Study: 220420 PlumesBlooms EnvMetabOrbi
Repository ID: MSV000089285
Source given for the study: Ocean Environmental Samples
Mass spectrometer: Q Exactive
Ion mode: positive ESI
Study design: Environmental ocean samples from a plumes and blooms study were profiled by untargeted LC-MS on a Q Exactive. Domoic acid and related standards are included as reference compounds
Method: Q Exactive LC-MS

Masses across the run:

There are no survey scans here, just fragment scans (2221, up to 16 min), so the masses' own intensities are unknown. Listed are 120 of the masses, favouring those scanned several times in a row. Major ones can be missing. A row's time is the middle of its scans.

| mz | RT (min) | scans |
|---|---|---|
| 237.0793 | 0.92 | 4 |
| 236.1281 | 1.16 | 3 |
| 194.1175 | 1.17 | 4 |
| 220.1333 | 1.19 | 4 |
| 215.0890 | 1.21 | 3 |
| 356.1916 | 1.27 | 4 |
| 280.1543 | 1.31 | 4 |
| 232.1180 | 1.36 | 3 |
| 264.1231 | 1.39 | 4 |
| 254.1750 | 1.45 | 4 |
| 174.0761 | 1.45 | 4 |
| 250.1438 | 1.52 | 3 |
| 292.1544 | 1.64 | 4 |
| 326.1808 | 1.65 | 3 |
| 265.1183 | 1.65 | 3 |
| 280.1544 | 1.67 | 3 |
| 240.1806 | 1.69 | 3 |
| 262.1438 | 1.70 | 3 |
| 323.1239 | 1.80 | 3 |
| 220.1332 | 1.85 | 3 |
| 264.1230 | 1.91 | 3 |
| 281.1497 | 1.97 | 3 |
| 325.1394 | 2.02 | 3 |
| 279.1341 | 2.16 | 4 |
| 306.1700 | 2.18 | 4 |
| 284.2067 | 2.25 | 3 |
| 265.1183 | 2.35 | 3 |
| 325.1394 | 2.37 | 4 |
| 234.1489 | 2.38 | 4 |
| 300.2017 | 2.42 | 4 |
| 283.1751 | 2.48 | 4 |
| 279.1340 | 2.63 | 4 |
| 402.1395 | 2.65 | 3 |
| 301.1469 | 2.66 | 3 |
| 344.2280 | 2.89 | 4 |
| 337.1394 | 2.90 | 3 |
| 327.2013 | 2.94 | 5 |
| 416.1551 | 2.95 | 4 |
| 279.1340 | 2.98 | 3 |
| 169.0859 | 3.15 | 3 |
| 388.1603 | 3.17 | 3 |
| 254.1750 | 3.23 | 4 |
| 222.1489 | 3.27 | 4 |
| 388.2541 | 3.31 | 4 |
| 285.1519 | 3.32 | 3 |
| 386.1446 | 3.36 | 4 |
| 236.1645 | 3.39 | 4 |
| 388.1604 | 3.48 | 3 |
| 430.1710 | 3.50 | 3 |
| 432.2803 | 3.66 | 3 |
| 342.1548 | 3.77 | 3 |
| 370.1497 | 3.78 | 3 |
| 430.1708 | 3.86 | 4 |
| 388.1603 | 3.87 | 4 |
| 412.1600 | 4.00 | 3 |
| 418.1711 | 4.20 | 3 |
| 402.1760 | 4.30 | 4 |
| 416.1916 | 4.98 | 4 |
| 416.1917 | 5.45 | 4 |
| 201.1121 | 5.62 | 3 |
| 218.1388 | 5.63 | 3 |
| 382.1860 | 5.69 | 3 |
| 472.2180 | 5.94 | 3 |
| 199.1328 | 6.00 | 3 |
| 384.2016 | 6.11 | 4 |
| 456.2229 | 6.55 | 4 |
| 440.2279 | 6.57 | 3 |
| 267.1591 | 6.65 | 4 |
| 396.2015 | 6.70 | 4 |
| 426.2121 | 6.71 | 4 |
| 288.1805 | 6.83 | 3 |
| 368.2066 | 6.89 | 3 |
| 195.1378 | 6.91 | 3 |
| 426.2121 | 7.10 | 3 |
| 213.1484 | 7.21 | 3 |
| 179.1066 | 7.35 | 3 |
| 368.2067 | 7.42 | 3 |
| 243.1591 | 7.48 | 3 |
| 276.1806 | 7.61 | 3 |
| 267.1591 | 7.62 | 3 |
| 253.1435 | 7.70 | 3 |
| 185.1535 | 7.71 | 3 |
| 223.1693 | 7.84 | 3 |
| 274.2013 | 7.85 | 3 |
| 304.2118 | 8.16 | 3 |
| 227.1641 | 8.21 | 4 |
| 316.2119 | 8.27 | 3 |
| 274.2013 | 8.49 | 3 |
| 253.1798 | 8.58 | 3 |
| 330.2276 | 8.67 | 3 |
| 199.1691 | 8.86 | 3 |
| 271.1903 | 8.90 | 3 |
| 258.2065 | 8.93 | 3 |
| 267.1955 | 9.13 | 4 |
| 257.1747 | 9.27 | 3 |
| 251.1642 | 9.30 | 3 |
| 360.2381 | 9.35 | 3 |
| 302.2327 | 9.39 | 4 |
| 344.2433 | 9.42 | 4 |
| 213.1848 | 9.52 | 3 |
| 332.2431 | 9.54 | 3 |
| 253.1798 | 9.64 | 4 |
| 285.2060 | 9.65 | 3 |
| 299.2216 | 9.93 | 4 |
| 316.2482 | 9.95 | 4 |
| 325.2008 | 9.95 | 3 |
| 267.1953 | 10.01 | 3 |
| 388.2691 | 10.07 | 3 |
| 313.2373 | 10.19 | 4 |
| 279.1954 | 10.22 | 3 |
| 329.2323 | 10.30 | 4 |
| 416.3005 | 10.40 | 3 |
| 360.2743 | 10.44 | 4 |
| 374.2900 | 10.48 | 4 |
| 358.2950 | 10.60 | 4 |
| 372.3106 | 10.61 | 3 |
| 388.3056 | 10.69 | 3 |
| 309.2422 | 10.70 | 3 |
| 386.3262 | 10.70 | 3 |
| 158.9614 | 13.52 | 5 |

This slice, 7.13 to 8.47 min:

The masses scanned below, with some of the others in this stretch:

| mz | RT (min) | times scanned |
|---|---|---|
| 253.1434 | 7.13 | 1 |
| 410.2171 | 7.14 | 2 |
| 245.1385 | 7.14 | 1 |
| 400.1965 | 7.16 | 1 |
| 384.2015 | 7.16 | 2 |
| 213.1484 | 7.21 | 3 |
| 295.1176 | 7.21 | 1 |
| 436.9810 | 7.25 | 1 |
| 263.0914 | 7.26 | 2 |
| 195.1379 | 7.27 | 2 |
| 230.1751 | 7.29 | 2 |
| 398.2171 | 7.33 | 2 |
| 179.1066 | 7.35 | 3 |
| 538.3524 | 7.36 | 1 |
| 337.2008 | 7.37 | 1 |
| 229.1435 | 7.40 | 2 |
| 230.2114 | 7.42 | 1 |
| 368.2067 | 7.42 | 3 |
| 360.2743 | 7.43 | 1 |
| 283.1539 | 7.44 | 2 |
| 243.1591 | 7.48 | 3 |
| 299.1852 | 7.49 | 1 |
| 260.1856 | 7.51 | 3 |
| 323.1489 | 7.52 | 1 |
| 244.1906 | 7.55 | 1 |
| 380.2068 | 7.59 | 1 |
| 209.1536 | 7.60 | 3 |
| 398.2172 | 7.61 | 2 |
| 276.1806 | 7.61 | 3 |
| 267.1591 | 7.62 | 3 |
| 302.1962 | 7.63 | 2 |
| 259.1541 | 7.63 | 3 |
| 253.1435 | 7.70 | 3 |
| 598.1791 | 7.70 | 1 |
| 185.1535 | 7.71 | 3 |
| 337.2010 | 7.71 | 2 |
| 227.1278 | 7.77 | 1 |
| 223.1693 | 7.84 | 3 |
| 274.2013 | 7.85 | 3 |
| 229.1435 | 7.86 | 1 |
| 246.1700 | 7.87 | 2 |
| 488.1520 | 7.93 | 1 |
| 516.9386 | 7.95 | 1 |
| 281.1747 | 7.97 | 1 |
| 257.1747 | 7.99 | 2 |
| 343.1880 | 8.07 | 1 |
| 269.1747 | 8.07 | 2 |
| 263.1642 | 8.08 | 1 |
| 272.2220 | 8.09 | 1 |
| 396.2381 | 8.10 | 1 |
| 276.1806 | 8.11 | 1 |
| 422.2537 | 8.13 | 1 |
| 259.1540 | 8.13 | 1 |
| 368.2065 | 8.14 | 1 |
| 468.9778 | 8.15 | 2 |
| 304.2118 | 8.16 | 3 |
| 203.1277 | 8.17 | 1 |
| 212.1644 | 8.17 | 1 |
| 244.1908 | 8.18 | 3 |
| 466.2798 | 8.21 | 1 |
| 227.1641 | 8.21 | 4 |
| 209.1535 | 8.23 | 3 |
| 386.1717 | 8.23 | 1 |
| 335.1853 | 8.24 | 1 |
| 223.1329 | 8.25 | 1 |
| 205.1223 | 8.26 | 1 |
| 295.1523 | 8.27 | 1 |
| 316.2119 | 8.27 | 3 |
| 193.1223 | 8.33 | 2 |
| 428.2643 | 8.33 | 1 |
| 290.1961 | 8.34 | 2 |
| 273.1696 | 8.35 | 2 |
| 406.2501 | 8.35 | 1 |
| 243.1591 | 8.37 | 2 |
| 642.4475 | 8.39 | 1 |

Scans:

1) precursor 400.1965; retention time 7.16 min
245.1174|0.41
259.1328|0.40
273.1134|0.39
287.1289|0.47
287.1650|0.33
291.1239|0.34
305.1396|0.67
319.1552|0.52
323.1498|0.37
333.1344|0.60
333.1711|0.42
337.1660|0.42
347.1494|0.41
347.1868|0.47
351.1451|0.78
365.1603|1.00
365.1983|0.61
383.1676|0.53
Neutral losses: H2O + NH3 to 365.1603. Fragment formulas: 365.1603 C19H25O7+, 347.1494 C19H23O6+, 323.1498 C17H23O6+, 287.1650 C18H23O3+, 259.1328 C16H19O3+. C19H30NO8+; most likely C19H26O8 as [M+NH4]+. No structure assigned.

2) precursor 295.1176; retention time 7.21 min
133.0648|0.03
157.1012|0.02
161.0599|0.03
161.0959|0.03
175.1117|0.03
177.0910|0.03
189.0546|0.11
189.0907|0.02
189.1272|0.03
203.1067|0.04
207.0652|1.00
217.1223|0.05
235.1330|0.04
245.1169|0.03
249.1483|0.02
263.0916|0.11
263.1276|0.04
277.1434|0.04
Neutral losses: CH4O to 263.0916. C15H19O6+; most likely C15H18O6 as [M+H]+. No structure assigned.

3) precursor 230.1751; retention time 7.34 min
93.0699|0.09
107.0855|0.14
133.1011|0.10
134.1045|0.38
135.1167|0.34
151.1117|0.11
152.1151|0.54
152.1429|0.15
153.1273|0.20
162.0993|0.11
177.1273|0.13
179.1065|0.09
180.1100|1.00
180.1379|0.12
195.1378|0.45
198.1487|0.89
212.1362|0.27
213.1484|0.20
Neutral losses: NH3 to 213.1484, CH4O to 198.1487, H2O + NH3 to 195.1378. Fragments: 213.1484 C12H21O3+, 198.1487 C11H20NO2+, 195.1378 C12H19O2+, 135.1167 C10H15+. Composition C12H24NO3+; not identified further.

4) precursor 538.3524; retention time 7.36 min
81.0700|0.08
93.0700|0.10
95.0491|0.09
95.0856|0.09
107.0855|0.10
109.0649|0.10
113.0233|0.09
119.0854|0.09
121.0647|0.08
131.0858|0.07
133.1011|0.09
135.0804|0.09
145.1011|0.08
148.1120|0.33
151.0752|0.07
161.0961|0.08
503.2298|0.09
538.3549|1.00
Small ions: 148.1120 C10H14N+, 109.0649 C7H9O+, 107.0855 C8H11+, 95.0491 C6H7O+, 93.0700 C7H9+. Ranked ion formulas (unconfirmed): C33H48NO5+, score 0.81. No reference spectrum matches.

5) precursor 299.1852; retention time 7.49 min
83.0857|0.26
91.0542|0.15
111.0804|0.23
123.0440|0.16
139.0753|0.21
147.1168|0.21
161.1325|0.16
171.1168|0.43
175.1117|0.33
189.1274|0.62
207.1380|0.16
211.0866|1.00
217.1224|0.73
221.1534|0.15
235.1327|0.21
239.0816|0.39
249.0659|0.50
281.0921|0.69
Fragments: 217.1224 C14H17O2+, 189.1274 C13H17O+. C16H27O5+; most likely C16H26O5 as [M+H]+. No structure assigned.

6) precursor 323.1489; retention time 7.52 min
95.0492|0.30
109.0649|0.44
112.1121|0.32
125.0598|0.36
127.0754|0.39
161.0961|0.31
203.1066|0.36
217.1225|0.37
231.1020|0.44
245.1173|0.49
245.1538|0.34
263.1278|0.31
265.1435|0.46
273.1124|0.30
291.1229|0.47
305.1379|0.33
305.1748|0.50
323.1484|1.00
Neutral losses: H2O to 305.1379, CH4O to 291.1229, C2H4O2 to 263.1278, C6H10O5 to 161.0961. Fragment formulas: 291.1229 C16H19O5+, 265.1435 C15H21O4+, 245.1173 C15H17O3+. Composition C17H23O6+; not identified further.

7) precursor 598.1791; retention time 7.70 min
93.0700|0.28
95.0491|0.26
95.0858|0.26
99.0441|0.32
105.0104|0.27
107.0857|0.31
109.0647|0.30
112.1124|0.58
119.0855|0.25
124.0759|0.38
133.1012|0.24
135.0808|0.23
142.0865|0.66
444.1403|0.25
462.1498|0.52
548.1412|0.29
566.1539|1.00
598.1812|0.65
Neutral losses: CH4O to 566.1539. Small ions: 142.0865 C7H12NO2+, 124.0759 C7H10NO+, 112.1124 C7H14N+, 107.0857 C8H11+, 99.0441 C5H7O2+. No confident formula. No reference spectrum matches.

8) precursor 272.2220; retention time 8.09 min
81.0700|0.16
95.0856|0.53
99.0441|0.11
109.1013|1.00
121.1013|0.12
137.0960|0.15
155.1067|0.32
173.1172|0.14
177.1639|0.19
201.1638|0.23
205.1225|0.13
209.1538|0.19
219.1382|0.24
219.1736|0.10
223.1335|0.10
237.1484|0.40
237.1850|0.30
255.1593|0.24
Fragment formulas: 155.1067 C9H15O2+, 109.1013 C8H13+, 95.0856 C7H11+. C15H30NO3+; most likely C15H26O3 as [M+NH4]+. No structure assigned.

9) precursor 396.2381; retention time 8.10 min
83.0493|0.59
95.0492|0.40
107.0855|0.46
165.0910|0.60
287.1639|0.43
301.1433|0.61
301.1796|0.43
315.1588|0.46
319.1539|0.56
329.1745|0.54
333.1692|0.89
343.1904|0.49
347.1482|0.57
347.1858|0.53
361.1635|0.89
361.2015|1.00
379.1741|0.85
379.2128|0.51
C21H34NO6+; most likely C21H30O6 as [M+NH4]+. No structure assigned.

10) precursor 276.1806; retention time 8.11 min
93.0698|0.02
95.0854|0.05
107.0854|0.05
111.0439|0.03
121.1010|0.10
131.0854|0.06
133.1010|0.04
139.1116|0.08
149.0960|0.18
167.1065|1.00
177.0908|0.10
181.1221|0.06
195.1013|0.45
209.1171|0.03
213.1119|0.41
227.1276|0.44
Composition C13H26NO5+; not identified further.

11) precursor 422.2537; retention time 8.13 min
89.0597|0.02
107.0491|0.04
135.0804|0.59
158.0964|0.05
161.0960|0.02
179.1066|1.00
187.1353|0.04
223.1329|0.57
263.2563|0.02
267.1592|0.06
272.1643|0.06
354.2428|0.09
C23H36NO6+; most likely C23H32O6 as [M+NH4]+. No structure assigned. Class: Benzene and substituted derivatives.

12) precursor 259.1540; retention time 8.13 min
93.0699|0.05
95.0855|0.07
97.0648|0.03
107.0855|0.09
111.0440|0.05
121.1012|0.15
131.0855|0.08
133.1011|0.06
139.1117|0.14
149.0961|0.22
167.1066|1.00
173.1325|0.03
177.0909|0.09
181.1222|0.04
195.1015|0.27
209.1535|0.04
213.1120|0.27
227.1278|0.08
Neutral losses: C2H6O to 213.1120. [M+H]+ of C13H22O5; a weak lead is dimethyl 4-oxoundecanedioate, COC(=O)CCCCCCC(=O)CCC(=O)OC or something close to it.
Ranked candidates for C13H22O5 [M+H]+: dimethyl 4-oxoundecanedioate, COC(=O)CCCCCCC(=O)CCC(=O)OC (0.14); other (0.86)

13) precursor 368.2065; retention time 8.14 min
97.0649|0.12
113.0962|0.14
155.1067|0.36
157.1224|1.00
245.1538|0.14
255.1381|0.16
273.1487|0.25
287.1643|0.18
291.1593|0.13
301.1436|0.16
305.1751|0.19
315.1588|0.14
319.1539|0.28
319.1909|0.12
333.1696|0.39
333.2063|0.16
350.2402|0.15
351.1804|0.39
C19H30NO6+; most likely C19H26O6 as [M+NH4]+. No structure assigned.

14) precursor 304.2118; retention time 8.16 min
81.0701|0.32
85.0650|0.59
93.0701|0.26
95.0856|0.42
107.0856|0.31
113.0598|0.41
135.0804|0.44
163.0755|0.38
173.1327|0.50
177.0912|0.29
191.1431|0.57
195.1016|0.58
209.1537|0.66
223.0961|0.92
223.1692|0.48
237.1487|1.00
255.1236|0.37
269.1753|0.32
Neutral losses: H2O + NH3 to 269.1753. C15H30NO5+; most likely C15H26O5 as [M+NH4]+. No structure assigned. This scan alone may not settle the call.

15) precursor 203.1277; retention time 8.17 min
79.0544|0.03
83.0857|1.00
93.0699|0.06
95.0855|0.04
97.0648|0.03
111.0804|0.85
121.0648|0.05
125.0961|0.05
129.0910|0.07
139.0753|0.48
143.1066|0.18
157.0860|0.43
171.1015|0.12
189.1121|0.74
C10H19O4+; most likely C10H18O4 as [M+H]+. No structure assigned. Class: Fatty Acyls.
Ranked candidates for C10H18O4 [M+H]+: 8-ethoxy-8-oxooctanoic acid, CCOC(=O)CCCCCCC(=O)O (0.18); Dimethyl suberate, COC(=O)CCCCCCC(=O)OC (0.13); Sebacic acid, O=C(O)CCCCCCCCC(=O)O (0.09); COC(=O)CCCCCCCC(=O)O (0.08); other (0.52)

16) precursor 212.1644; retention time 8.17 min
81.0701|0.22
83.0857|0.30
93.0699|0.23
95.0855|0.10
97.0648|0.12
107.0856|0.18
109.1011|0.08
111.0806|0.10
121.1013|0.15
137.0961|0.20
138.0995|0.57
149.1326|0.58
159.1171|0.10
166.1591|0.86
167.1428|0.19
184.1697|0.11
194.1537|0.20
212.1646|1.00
Composition C12H22NO2+; not identified further.
Ranked candidates: azacyclotridecane-2,13-dione, O=C1CCCCCCCCCCC(=O)N1 as [M+H]+ (0.16); 12-amino-12-oxododecanoic acid, NC(=O)CCCCCCCCCCC(=O)O as [M+H-H2O]+ (in silico) (0.09); other (0.75)

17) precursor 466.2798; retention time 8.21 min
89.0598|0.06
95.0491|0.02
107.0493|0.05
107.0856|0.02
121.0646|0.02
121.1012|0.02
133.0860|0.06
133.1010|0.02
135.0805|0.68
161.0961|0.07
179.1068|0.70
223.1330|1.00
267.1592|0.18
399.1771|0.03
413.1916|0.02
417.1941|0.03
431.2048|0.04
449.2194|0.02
Peaks explained: 223.1330 C13H19O3+, 179.1068 C11H15O2+, 135.0805 C9H11O+. C25H40NO7+; most likely C25H36O7 as [M+NH4]+. No structure assigned. Class: Benzene and substituted derivatives.
Ranked candidates for C25H36O7 [M+NH4]+: CC(C)(c1ccc(OCCOCCO)cc1)c1ccc(OCCOCCOCCO)cc1 (in silico) (0.21); other (0.79)

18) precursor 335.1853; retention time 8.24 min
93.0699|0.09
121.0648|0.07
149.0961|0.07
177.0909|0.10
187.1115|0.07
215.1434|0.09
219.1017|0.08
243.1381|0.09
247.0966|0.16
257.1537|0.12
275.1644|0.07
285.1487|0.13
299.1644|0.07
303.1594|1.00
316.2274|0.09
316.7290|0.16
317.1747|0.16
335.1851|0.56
Composition C19H27O5+; not identified further.

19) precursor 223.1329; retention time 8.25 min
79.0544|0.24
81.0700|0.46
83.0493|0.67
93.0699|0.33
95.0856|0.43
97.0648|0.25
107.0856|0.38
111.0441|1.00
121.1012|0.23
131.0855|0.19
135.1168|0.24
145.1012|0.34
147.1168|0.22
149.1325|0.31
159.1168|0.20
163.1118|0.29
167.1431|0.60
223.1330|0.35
Composition C13H19O3+; not identified further.

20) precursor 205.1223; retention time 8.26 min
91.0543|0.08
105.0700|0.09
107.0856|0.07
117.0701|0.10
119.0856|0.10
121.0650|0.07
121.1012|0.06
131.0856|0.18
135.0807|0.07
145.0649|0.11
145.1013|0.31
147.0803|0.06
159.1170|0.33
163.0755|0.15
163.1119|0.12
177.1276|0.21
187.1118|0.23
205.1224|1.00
Composition C13H17O2+; not identified further.

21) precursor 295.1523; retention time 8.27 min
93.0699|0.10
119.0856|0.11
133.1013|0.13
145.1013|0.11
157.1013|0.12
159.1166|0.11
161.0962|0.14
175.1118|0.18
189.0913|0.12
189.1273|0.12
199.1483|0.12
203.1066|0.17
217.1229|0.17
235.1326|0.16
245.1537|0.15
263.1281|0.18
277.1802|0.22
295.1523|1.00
Ion formula probably C14H24NaO5+. Another ion of the same compound would help confirm this.

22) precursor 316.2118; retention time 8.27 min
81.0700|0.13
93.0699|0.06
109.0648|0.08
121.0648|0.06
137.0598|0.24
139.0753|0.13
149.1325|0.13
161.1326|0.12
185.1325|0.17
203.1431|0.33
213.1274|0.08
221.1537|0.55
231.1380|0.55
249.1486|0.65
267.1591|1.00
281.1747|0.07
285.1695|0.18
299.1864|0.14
Composition C16H30NO5+; not identified further.

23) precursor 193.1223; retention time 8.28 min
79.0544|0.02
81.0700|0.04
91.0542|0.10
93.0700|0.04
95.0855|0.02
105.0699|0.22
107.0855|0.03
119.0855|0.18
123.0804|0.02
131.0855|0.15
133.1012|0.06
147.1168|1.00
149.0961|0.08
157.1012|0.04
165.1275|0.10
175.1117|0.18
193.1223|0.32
Composition C12H17O2+; not identified further.

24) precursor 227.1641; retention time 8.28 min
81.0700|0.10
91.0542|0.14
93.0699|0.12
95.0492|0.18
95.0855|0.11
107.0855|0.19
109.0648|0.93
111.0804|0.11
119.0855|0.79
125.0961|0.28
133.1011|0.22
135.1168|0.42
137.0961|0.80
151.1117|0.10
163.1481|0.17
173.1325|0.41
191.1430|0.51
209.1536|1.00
Composition C13H23O3+; not identified further. Possibly formed in the source.

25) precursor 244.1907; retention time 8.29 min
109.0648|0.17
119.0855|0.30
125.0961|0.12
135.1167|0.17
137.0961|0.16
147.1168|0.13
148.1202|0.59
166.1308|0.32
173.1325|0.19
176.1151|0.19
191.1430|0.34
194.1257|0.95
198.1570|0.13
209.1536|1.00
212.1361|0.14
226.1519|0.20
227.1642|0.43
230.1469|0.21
C13H26NO3+; most likely C13H22O3 as [M+NH4]+. No structure assigned.

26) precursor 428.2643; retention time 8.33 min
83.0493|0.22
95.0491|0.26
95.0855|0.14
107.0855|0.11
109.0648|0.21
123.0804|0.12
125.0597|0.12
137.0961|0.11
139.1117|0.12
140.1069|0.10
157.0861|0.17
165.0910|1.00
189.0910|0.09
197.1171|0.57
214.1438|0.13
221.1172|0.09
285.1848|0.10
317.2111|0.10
Composition C22H38NO7+; not identified further.

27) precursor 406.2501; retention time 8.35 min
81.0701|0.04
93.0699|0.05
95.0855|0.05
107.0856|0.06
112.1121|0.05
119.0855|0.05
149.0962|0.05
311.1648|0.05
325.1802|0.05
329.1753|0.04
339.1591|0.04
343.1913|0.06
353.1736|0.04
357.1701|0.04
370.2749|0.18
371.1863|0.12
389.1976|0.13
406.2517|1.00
Small ions: 119.0855 C9H11+, 112.1121 C7H14N+, 107.0856 C8H11+, 95.0855 C7H11+, 93.0699 C7H9+. No confident formula. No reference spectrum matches.

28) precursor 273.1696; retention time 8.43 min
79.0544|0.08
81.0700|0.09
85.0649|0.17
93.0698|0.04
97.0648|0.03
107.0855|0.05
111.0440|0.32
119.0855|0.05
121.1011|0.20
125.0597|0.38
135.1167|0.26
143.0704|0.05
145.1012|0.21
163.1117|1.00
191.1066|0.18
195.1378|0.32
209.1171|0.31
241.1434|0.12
C14H25O5+; most likely C14H24O5 as [M+H]+. No structure assigned.

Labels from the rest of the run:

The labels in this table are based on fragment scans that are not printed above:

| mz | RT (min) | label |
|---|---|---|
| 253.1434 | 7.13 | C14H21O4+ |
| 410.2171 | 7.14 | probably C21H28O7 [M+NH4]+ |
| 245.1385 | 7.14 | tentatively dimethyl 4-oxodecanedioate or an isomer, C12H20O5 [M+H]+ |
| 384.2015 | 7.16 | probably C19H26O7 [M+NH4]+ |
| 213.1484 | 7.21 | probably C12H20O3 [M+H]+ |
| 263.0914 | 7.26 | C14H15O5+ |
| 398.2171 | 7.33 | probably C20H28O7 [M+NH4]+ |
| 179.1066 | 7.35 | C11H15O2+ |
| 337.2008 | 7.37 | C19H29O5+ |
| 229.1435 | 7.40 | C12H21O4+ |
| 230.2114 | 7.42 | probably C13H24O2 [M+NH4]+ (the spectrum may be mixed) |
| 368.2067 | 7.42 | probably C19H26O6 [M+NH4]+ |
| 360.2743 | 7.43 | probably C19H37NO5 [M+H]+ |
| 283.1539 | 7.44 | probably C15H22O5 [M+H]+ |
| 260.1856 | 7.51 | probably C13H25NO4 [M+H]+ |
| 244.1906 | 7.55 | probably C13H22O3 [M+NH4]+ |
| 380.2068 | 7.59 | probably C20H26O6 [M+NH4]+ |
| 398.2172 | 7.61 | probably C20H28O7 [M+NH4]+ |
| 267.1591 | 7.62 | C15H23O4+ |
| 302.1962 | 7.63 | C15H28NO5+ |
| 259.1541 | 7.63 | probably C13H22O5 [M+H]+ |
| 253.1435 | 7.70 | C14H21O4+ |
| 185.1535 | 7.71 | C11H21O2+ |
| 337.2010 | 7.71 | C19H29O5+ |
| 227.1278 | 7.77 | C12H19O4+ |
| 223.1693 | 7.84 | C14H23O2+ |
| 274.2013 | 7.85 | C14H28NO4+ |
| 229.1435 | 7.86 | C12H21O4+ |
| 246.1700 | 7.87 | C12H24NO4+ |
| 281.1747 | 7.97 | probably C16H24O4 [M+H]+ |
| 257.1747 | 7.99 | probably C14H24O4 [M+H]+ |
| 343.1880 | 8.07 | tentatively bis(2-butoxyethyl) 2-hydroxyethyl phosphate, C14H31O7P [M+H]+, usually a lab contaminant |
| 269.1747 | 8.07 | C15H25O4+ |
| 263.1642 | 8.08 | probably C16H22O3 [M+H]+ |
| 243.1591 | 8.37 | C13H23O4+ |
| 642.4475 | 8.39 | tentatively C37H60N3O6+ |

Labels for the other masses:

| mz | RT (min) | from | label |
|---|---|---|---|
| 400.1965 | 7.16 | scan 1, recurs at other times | probably C19H26O8 [M+NH4]+ (perhaps background, or a peak's tail) |
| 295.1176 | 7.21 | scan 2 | probably C15H18O6 [M+H]+ |
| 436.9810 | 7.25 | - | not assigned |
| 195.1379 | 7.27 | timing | probably [M+H-H2O]+ of the molecule that gives 213.1484 (C12H20O3) |
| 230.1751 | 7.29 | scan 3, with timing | probably [M+NH4]+ of the molecule that gives 213.1484 (C12H20O3) |
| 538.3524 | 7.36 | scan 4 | not assigned |
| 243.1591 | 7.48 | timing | probably [M+H-NH3]+ of the molecule that gives 260.1856 (C13H25NO4) |
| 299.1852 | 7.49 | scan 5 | probably C16H26O5 [M+H]+ |
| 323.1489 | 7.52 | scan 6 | C17H23O6+ |
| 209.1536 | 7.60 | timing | probably [M+H-H2O]+ of the molecule that gives 244.1906 (C13H22O3) |
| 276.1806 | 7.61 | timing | probably [M+NH4]+ of the molecule that gives 259.1541 (C13H22O5) |
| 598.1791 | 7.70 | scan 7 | not assigned |
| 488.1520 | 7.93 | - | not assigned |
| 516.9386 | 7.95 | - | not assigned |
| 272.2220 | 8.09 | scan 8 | probably C15H26O3 [M+NH4]+ |
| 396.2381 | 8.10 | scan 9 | probably C21H30O6 [M+NH4]+ |
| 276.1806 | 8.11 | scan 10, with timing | probably [M+NH4]+ of the molecule that gives 259.1540 (tentatively dimethyl 4-oxoundecanedioate or an isomer) |
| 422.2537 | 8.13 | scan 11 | probably C23H32O6 [M+NH4]+ |
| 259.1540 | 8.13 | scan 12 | tentatively dimethyl 4-oxoundecanedioate or an isomer, C13H22O5 [M+H]+ |
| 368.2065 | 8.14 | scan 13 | probably C19H26O6 [M+NH4]+ |
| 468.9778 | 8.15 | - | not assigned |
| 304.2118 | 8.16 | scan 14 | probably C15H26O5 [M+NH4]+ |
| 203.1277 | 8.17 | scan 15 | probably C10H18O4 [M+H]+ |
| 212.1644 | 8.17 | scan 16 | C12H22NO2+ |
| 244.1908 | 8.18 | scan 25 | probably C13H22O3 [M+NH4]+ |
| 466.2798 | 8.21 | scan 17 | probably C25H36O7 [M+NH4]+ |
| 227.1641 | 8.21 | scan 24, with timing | probably [M+H]+ of the molecule that gives 244.1908 (C13H22O3) |
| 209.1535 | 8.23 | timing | probably [M+H-H2O]+ of the molecule that gives 244.1908 (C13H22O3) |
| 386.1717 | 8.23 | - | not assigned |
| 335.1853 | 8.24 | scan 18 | C19H27O5+ |
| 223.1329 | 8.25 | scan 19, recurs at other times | C13H19O3+ (perhaps background, or a peak's tail) |
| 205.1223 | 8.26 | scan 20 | C13H17O2+ |
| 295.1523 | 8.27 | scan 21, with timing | probably [M+Na]+ of the molecule that gives 273.1696 (C14H24O5) |
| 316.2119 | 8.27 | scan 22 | C16H30NO5+ |
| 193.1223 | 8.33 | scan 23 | C12H17O2+ |
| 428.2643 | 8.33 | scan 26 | C22H38NO7+ |
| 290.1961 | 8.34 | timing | probably [M+NH4]+ of the molecule that gives 273.1696 (C14H24O5) |
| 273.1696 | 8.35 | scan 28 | probably C14H24O5 [M+H]+ |
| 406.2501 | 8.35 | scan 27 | not assigned |

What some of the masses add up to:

- At 7.21 min, 3 masses probably come from one molecule, C12H20O3: 213.1484 [M+H]+, 230.1751 [M+NH4]+ and 195.1379 [M+H-H2O]+.
- At 7.51 min, 2 masses probably come from one molecule, C13H25NO4: 260.1856 [M+H]+ and 243.1591 [M+H-NH3]+.
- At 7.55 min, 2 masses probably come from one molecule, C13H22O3: 244.1906 [M+NH4]+ and 209.1536 [M+H-H2O]+.
- At 7.63 min, 2 masses probably come from one molecule, C13H22O5: 259.1541 [M+H]+ and 276.1806 [M+NH4]+.
- At 8.13 min, 2 masses probably come from one molecule, tentatively dimethyl 4-oxoundecanedioate or an isomer (C13H22O5): 259.1540 [M+H]+ and 276.1806 [M+NH4]+.
- At 8.18 min, 3 masses probably come from one molecule, C13H22O3: 244.1908 [M+NH4]+, 227.1641 [M+H]+ and 209.1535 [M+H-H2O]+.
- At 8.35 min, 3 masses probably come from one molecule, C14H24O5: 273.1696 [M+H]+, 295.1523 [M+Na]+ and 290.1961 [M+NH4]+.